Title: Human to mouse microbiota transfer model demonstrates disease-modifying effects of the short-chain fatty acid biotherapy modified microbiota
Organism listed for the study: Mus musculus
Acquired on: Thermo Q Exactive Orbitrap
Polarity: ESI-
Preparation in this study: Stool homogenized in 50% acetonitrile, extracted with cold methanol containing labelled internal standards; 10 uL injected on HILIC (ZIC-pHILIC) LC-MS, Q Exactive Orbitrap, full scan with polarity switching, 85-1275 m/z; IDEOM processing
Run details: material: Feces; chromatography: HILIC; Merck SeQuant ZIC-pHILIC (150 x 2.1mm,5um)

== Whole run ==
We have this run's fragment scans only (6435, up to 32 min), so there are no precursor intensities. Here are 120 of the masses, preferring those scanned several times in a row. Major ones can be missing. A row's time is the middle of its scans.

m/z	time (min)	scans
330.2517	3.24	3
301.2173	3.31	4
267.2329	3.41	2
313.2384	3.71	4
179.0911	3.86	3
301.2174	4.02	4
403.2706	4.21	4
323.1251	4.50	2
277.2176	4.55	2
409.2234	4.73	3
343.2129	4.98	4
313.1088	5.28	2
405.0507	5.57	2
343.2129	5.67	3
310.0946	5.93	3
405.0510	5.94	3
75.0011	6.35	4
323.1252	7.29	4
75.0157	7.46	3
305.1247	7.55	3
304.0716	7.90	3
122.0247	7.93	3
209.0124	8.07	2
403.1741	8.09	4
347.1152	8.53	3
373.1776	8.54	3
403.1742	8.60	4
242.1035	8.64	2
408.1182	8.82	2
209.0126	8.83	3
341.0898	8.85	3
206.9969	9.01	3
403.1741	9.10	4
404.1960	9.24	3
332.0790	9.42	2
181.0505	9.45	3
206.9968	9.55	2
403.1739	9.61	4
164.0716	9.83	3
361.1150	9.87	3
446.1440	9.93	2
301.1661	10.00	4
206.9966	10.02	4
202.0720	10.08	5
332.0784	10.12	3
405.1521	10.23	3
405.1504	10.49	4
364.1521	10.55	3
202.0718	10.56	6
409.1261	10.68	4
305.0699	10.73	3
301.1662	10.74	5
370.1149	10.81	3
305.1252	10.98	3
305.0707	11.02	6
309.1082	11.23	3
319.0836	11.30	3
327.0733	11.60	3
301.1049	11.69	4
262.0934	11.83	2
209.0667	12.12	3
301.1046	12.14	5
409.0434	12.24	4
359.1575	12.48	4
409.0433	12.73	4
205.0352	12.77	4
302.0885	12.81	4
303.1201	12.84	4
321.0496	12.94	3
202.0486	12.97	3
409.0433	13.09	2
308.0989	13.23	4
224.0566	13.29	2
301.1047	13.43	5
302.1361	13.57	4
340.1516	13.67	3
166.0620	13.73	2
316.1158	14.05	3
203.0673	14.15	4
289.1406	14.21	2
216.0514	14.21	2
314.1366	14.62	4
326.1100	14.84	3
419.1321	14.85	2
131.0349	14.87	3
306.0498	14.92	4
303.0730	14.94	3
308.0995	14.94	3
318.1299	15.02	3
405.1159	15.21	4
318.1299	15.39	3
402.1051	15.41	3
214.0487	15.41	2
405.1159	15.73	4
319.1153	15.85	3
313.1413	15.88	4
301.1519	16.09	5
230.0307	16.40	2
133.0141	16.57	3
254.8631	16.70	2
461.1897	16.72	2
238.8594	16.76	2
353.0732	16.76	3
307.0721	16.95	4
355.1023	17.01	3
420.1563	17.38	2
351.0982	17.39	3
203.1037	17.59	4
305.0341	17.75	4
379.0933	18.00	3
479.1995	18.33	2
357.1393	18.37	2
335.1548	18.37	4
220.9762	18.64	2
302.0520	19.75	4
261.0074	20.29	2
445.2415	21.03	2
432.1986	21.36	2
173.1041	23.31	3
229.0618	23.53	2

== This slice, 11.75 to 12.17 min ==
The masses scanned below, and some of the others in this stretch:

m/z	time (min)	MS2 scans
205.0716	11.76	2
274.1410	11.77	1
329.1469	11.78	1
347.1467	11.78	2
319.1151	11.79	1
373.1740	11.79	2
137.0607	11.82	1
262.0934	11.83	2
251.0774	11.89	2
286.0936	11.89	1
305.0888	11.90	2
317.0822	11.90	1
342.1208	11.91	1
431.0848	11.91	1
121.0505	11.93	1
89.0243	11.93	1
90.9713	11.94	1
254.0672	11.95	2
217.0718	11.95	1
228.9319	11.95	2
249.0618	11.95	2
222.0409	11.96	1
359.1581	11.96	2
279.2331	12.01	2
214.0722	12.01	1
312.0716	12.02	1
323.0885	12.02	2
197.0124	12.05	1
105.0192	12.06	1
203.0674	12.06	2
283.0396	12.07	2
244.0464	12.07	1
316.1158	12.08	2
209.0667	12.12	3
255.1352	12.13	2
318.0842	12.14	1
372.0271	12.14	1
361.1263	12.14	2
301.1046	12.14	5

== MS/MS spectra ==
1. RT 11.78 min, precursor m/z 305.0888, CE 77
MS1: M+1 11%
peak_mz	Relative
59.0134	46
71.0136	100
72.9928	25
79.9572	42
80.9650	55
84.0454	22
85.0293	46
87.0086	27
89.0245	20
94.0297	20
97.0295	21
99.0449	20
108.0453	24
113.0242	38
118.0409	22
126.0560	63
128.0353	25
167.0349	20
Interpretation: Low-mass fragments fit 128.0353 C5H6NO3-, 126.0560 C6H8NO2-, 118.0409 C6H4N3-, 113.0242 C5H5O3-, 108.0453 C6H6NO-, 99.0449 C5H7O2-, 97.0295 C5H5O2-, 94.0297 C5H4NO-, 89.0245 C3H5O3-, 87.0086 C3H3O3-, 85.0293 C4H5O2-, 84.0454 C4H6NO-, 72.9928 C2HO3-, 71.0136 C3H3O2-, 59.0134 C2H3O2-. Often a marker: 113.0242 (hexuronic acid or hexose fragment), 89.0245 (lactate); isomers are possible.

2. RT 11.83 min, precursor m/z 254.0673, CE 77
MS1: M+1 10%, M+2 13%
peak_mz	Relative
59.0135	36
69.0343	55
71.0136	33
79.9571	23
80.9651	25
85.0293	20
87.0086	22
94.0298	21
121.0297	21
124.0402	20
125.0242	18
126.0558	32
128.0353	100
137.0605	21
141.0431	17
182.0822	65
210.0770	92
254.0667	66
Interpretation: Likely formula C11H13NO6 ([M-H]-, ion C11H12NO6-). Confidence 0.85.
Fragment ions:
59.0135: C2H3O2-
69.0343: C4H5O-
71.0136: C3H3O2-
85.0293: C4H5O2-
87.0086: C3H3O3-
94.0298: C5H4NO-
121.0297: C7H5O2-
124.0402: C6H6NO2-
125.0242: C6H5O3-
126.0558: C6H8NO2-
128.0353: C5H6NO3-
137.0605: C8H9O2-
141.0431: C6H7NO3-•
182.0822: C9H12NO3- (C2O3 lost)
210.0770: C10H12NO4- (CO2 lost)
254.0667: precursor

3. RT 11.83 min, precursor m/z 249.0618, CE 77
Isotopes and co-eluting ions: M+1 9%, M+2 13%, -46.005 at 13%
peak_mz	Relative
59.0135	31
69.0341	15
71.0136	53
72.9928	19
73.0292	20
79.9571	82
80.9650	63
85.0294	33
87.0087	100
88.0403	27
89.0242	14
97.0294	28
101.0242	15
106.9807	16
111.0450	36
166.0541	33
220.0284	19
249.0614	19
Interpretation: Candidate ion formulas, none certain: C10H17O3S2-, score 0.11. Losses from the precursor: C6H10O5 to 87.0087, C6H8O6 to 73.0292. Low-mass fragments fit 111.0450 C6H7O2-, 101.0242 C4H5O3-, 97.0294 C5H5O2-, 89.0242 C3H5O3-, 88.0403 C3H6NO2-, 87.0087 C3H3O3-, 85.0294 C4H5O2-, 73.0292 C3H5O2-, 72.9928 C2HO3-, 71.0136 C3H3O2-, 59.0135 C2H3O2-.

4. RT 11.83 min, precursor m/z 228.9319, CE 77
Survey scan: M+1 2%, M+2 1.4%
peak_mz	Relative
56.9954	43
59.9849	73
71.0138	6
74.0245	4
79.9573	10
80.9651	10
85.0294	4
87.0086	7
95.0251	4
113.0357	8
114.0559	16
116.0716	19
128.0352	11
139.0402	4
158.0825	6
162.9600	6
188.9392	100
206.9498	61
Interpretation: No confident match or formula.

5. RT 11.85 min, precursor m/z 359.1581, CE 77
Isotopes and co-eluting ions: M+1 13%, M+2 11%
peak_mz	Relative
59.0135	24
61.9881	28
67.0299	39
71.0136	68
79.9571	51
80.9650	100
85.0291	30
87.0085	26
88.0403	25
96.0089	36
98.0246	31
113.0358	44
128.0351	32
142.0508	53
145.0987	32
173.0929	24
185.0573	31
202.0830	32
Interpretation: Low-mass fragments fit 173.0929 C7H13N2O3-, 142.0508 C6H8NO3-, 128.0351 C5H6NO3-, 113.0358 C4H5N2O2-, 98.0246 C4H4NO2-, 96.0089 C4H2NO2-, 88.0403 C3H6NO2-, 87.0085 C3H3O3-, 85.0291 C4H5O2-, 71.0136 C3H3O2-, 67.0299 C3H3N2-, 59.0135 C2H3O2-.

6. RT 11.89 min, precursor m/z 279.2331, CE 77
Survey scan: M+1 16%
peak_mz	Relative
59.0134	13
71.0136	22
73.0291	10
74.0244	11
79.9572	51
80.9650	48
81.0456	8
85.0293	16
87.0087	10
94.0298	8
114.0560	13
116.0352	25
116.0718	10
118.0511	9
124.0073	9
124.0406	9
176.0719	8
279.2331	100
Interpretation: Low-mass fragments fit 85.0293 C4H5O2-, 74.0244 C2H4NO2-, 73.0291 C3H5O2-, 71.0136 C3H3O2-, 59.0134 C2H3O2-. Often a marker: 74.0244 (glycinate); isomers are possible.

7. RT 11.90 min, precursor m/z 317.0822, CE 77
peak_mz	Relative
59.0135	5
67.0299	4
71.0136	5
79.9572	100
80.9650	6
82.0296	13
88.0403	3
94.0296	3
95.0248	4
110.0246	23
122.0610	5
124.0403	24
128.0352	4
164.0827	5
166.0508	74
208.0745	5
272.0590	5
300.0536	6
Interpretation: Low-mass fragments fit 124.0403 C6H6NO2-, 110.0246 C5H4NO2-, 82.0296 C4H4NO-.

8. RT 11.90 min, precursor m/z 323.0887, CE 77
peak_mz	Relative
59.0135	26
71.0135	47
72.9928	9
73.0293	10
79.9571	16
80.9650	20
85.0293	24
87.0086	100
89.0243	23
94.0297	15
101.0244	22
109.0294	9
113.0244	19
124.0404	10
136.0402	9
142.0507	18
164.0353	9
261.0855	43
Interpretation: Candidate ion formulas, none certain: C14H15N2O7-, score 0.45. Low-mass fragments fit 142.0507 C6H8NO3-, 124.0404 C6H6NO2-, 113.0244 C5H5O3-, 109.0294 C6H5O2-, 101.0244 C4H5O3-, 94.0297 C5H4NO-, 89.0243 C3H5O3-, 87.0086 C3H3O3-, 85.0293 C4H5O2-, 73.0293 C3H5O2-, 72.9928 C2HO3-, 71.0135 C3H3O2-, 59.0135 C2H3O2-. Often a marker: 113.0244 (hexuronic acid or hexose fragment), 89.0243 (lactate); isomers are possible. The spectrum may be mixed.

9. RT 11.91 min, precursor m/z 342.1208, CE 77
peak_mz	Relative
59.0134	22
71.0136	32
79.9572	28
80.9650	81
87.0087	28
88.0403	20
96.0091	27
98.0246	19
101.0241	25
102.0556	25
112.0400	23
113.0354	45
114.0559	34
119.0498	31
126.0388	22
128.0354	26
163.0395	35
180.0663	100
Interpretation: Low-mass fragments fit 128.0354 C5H6NO3-, 114.0559 C5H8NO2-, 113.0354 C4H5N2O2-, 112.0400 C5H6NO2-, 102.0556 C4H8NO2-, 101.0241 C4H5O3-, 98.0246 C4H4NO2-, 96.0091 C4H2NO2-, 88.0403 C3H6NO2-, 87.0087 C3H3O3-, 71.0136 C3H3O2-, 59.0134 C2H3O2-. The spectrum may be mixed.

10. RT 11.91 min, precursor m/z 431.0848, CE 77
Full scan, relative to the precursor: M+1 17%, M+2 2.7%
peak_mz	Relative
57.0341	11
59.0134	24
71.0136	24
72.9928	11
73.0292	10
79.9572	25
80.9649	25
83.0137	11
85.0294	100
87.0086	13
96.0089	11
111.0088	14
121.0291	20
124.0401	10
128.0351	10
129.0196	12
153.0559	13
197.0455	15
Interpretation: Candidate ion formulas, none certain: C19H19N4O4S2-, score 0.35. Low-mass fragments fit 153.0559 C8H9O3-, 129.0196 C5H5O4-, 128.0351 C5H6NO3-, 124.0401 C6H6NO2-, 111.0088 C5H3O3-, 96.0089 C4H2NO2-, 87.0086 C3H3O3-, 85.0294 C4H5O2-, 83.0137 C4H3O2-, 73.0292 C3H5O2-, 72.9928 C2HO3-, 71.0136 C3H3O2-, 59.0134 C2H3O2-, 57.0341 C3H5O-.

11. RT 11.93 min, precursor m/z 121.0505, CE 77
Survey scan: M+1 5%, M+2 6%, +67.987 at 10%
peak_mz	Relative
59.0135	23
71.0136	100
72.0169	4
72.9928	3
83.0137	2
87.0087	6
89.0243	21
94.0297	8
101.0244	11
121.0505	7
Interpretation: The ion is C4H9O4-. May be an in-source fragment. Confidence 0.98.
Fragment ions:
59.0135: C2H3O2- (C2H6O2 lost)
71.0136: C3H3O2-
87.0087: C3H3O3-
89.0243: C3H5O3- (CH4O lost)
121.0505: precursor

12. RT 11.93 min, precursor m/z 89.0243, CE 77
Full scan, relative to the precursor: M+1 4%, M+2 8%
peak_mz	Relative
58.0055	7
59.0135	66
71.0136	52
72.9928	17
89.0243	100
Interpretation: Likely Glyceraldehyde, O=CC(O)CO or a close isomer (C3H6O3, [M-H]-). Confidence 0.70. Class: Organooxygen compounds.
Structure candidates for C3H6O3 [M-H]-, most likely first:
30% Glyceraldehyde, O=CC(O)CO
4% 1,1-dihydroxypropan-2-one, CC(=O)C(O)O
66% none of these
Fragment ions:
59.0135: C2H3O2- (CH2O lost)
71.0136: C3H3O2- (H2O lost)
72.9928: C2HO3- (CH4 lost)
89.0243: precursor

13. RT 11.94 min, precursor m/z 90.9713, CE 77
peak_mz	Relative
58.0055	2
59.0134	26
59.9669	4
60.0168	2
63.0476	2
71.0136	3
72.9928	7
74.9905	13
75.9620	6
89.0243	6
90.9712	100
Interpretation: Unassigned.

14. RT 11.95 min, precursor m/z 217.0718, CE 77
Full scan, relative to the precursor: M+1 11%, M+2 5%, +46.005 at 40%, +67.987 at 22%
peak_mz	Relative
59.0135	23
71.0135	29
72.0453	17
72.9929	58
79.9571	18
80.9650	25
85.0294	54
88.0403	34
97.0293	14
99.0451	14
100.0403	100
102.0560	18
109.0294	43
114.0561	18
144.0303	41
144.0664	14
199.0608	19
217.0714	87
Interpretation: The ion is C9H13O6-.

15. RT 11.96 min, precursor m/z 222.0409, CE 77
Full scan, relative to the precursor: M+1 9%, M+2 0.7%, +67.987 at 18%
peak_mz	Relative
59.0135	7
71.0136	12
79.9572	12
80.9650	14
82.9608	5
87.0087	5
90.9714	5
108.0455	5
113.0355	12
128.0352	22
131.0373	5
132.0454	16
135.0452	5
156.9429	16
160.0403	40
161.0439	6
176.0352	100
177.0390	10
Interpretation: Ion formula probably C10H8NO5-. Confidence 0.79.
Fragment ions:
59.0135: C2H3O2-
71.0136: C3H3O2-
87.0087: C3H3O3-
108.0455: C6H6NO-
132.0454: C8H6NO- (C2H2O4 lost)
135.0452: C8H7O2- (C2HNO3 lost)
160.0403: C9H6NO2- (CH2O3 lost)
176.0352: C9H6NO3- (CH2O2 lost)

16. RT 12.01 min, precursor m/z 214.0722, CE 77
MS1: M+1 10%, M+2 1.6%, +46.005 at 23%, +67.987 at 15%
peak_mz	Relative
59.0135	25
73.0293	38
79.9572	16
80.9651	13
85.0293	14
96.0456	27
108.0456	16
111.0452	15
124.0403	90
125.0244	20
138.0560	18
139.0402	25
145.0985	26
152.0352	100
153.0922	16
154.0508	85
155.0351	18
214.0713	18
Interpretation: The ion is C9H12NO5-. Confidence 0.95.
Fragment ions:
59.0135: C2H3O2-
73.0293: C3H5O2-
85.0293: C4H5O2-
96.0456: C5H6NO-
108.0456: C6H6NO-
111.0452: C6H7O2-
124.0403: C6H6NO2- (C3H6O3 lost)
125.0244: C6H5O3- (C3H7NO2 lost)
138.0560: C7H8NO2- (C2H4O3 lost)
139.0402: C7H7O3- (C2H5NO2 lost)
152.0352: C7H6NO3- (C2H6O2 lost)
154.0508: C7H8NO3- (C2H4O2 lost)
155.0351: C7H7O4- (C2H5NO lost)
214.0713: precursor

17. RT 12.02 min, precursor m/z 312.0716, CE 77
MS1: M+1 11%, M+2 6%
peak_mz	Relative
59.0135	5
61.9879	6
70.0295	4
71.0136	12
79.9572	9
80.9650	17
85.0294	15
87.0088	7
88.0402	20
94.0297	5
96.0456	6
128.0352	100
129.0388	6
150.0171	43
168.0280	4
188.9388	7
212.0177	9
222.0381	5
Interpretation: Candidate ion formulas, none certain: C13H14NO8-, score 0.74. If right, neutral C13H15NO8, [M-H]-. Assuming C13H14NO8-: assigned ions: 128.0352 C5H6NO3-, 96.0456 C5H6NO-, 94.0297 C5H4NO-, 88.0402 C3H6NO2-, 87.0088 C3H3O3-, 85.0294 C4H5O2-, 71.0136 C3H3O2-, 70.0295 C3H4NO-, 59.0135 C2H3O2-.

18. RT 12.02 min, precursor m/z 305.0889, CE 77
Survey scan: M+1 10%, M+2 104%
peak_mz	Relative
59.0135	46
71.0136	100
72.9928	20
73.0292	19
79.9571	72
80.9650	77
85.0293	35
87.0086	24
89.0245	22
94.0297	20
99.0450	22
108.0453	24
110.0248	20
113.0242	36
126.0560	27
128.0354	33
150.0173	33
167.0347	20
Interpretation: Low-mass fragments fit 128.0354 C5H6NO3-, 126.0560 C6H8NO2-, 113.0242 C5H5O3-, 110.0248 C5H4NO2-, 108.0453 C6H6NO-, 99.0450 C5H7O2-, 94.0297 C5H4NO-, 89.0245 C3H5O3-, 87.0086 C3H3O3-, 85.0293 C4H5O2-, 73.0292 C3H5O2-, 72.9928 C2HO3-, 71.0136 C3H3O2-, 59.0135 C2H3O2-. Often a marker: 113.0242 (hexuronic acid or hexose fragment), 89.0245 (lactate); isomers are possible.

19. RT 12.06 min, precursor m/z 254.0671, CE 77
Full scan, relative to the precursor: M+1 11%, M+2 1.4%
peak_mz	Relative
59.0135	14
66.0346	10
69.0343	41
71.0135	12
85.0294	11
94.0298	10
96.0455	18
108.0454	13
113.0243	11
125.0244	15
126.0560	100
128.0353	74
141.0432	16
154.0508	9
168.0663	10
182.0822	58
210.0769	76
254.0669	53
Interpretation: Likely formula C11H13NO6 ([M-H]-, ion C11H12NO6-). Confidence 0.86.
Fragment ions:
59.0135: C2H3O2-
66.0346: C4H4N-
69.0343: C4H5O-
71.0135: C3H3O2-
85.0294: C4H5O2-
94.0298: C5H4NO-
96.0455: C5H6NO-
108.0454: C6H6NO-
113.0243: C5H5O3-
125.0244: C6H5O3-
126.0560: C6H8NO2-
128.0353: C5H6NO3-
141.0432: C6H7NO3-•
154.0508: C7H8NO3-
168.0663: C8H10NO3- (C3H2O3 lost)
182.0822: C9H12NO3- (C2O3 lost)
210.0769: C10H12NO4- (CO2 lost)
254.0669: precursor

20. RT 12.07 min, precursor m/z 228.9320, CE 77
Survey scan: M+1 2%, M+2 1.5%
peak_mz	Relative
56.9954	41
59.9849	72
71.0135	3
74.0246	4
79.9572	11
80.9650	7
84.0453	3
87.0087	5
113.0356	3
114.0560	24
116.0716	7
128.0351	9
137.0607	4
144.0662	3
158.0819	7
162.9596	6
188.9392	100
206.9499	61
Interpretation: Unassigned.

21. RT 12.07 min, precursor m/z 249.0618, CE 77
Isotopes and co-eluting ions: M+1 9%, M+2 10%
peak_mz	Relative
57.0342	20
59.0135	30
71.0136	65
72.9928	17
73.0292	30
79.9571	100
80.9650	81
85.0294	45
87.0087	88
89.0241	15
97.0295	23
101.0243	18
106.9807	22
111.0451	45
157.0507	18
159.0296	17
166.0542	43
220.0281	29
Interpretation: Candidate ion formulas, none certain: C10H17O3S2-, score 0.15. Losses from the precursor: C6H10O5 to 87.0087, C6H8O6 to 73.0292. Low-mass fragments fit 157.0507 C7H9O4-, 111.0451 C6H7O2-, 101.0243 C4H5O3-, 97.0295 C5H5O2-, 89.0241 C3H5O3-, 87.0087 C3H3O3-, 85.0294 C4H5O2-, 73.0292 C3H5O2-, 72.9928 C2HO3-, 71.0136 C3H3O2-, 59.0135 C2H3O2-, 57.0342 C3H5O-.

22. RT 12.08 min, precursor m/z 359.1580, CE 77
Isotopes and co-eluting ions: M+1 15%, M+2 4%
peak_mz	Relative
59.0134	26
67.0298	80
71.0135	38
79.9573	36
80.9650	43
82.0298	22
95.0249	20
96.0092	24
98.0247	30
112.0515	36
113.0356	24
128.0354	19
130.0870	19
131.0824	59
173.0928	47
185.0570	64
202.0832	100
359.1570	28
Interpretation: Low-mass fragments fit 173.0928 C7H13N2O3-, 131.0824 C5H11N2O2-, 130.0870 C6H12NO2-, 128.0354 C5H6NO3-, 113.0356 C4H5N2O2-, 112.0515 C4H6N3O-, 98.0247 C4H4NO2-, 96.0092 C4H2NO2-, 95.0249 C4H3N2O-, 82.0298 C4H4NO-, 71.0135 C3H3O2-, 67.0298 C3H3N2-, 59.0134 C2H3O2-.

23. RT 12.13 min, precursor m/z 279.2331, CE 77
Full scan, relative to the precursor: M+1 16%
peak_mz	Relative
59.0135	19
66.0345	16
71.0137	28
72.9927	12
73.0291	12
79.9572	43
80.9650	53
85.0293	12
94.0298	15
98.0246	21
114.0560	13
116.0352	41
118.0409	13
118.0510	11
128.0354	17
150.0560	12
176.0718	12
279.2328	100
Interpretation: Likely formula C18H32O2 ([M-H]-, ion C18H31O2-). Some main peaks are unassigned, so the spectrum may be mixed.

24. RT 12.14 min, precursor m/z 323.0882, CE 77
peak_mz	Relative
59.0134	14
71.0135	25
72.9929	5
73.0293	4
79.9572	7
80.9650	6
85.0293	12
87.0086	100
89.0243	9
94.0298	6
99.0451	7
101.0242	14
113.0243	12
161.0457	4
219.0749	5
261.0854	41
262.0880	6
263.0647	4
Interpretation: Candidate ion formulas, none certain: C14H15N2O7-, score 0.87. If right, neutral C14H16N2O7, [M-H]-. Assuming C14H15N2O7-: assigned product ions: 113.0243 C5H5O3-, 101.0242 C4H5O3-, 99.0451 C5H7O2-, 94.0298 C5H4NO-, 89.0243 C3H5O3-, 87.0086 C3H3O3-, 85.0293 C4H5O2-, 73.0293 C3H5O2-, 72.9929 C2HO3-, 71.0135 C3H3O2-, 59.0134 C2H3O2-. The spectrum may be mixed.

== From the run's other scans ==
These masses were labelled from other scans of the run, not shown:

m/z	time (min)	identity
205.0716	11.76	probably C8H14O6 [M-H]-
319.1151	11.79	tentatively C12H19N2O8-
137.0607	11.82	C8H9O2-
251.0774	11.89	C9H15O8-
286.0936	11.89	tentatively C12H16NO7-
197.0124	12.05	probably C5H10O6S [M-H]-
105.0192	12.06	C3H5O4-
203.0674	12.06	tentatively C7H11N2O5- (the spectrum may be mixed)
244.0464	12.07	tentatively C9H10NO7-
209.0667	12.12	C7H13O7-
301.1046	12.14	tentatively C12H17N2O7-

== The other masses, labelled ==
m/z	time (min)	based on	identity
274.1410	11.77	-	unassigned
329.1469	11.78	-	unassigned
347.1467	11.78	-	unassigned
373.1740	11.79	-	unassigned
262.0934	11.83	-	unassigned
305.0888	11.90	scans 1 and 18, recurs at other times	unassigned (perhaps background, or a peak's tail)
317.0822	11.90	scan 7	unassigned
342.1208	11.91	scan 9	unassigned
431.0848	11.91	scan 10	unassigned
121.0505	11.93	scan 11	probably C4H9O4-
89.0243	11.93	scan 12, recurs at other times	likely Glyceraldehyde or an isomer, C3H6O3 [M-H]- (perhaps background, or a peak's tail)
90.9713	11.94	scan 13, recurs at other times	unassigned (perhaps background, or a peak's tail)
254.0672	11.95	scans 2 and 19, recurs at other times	probably C11H13NO6 [M-H]- (perhaps background, or a peak's tail)
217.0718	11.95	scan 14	probably C9H13O6-
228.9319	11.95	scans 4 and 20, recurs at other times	unassigned (perhaps background, or a peak's tail)
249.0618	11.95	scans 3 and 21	unassigned
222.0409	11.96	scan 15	tentatively C10H8NO5-
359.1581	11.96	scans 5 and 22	unassigned
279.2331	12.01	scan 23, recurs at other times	probably C18H32O2 [M-H]- (the spectrum may be mixed) (perhaps background, or a peak's tail)
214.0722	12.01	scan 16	C9H12NO5-
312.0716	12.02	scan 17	unassigned
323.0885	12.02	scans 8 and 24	unassigned
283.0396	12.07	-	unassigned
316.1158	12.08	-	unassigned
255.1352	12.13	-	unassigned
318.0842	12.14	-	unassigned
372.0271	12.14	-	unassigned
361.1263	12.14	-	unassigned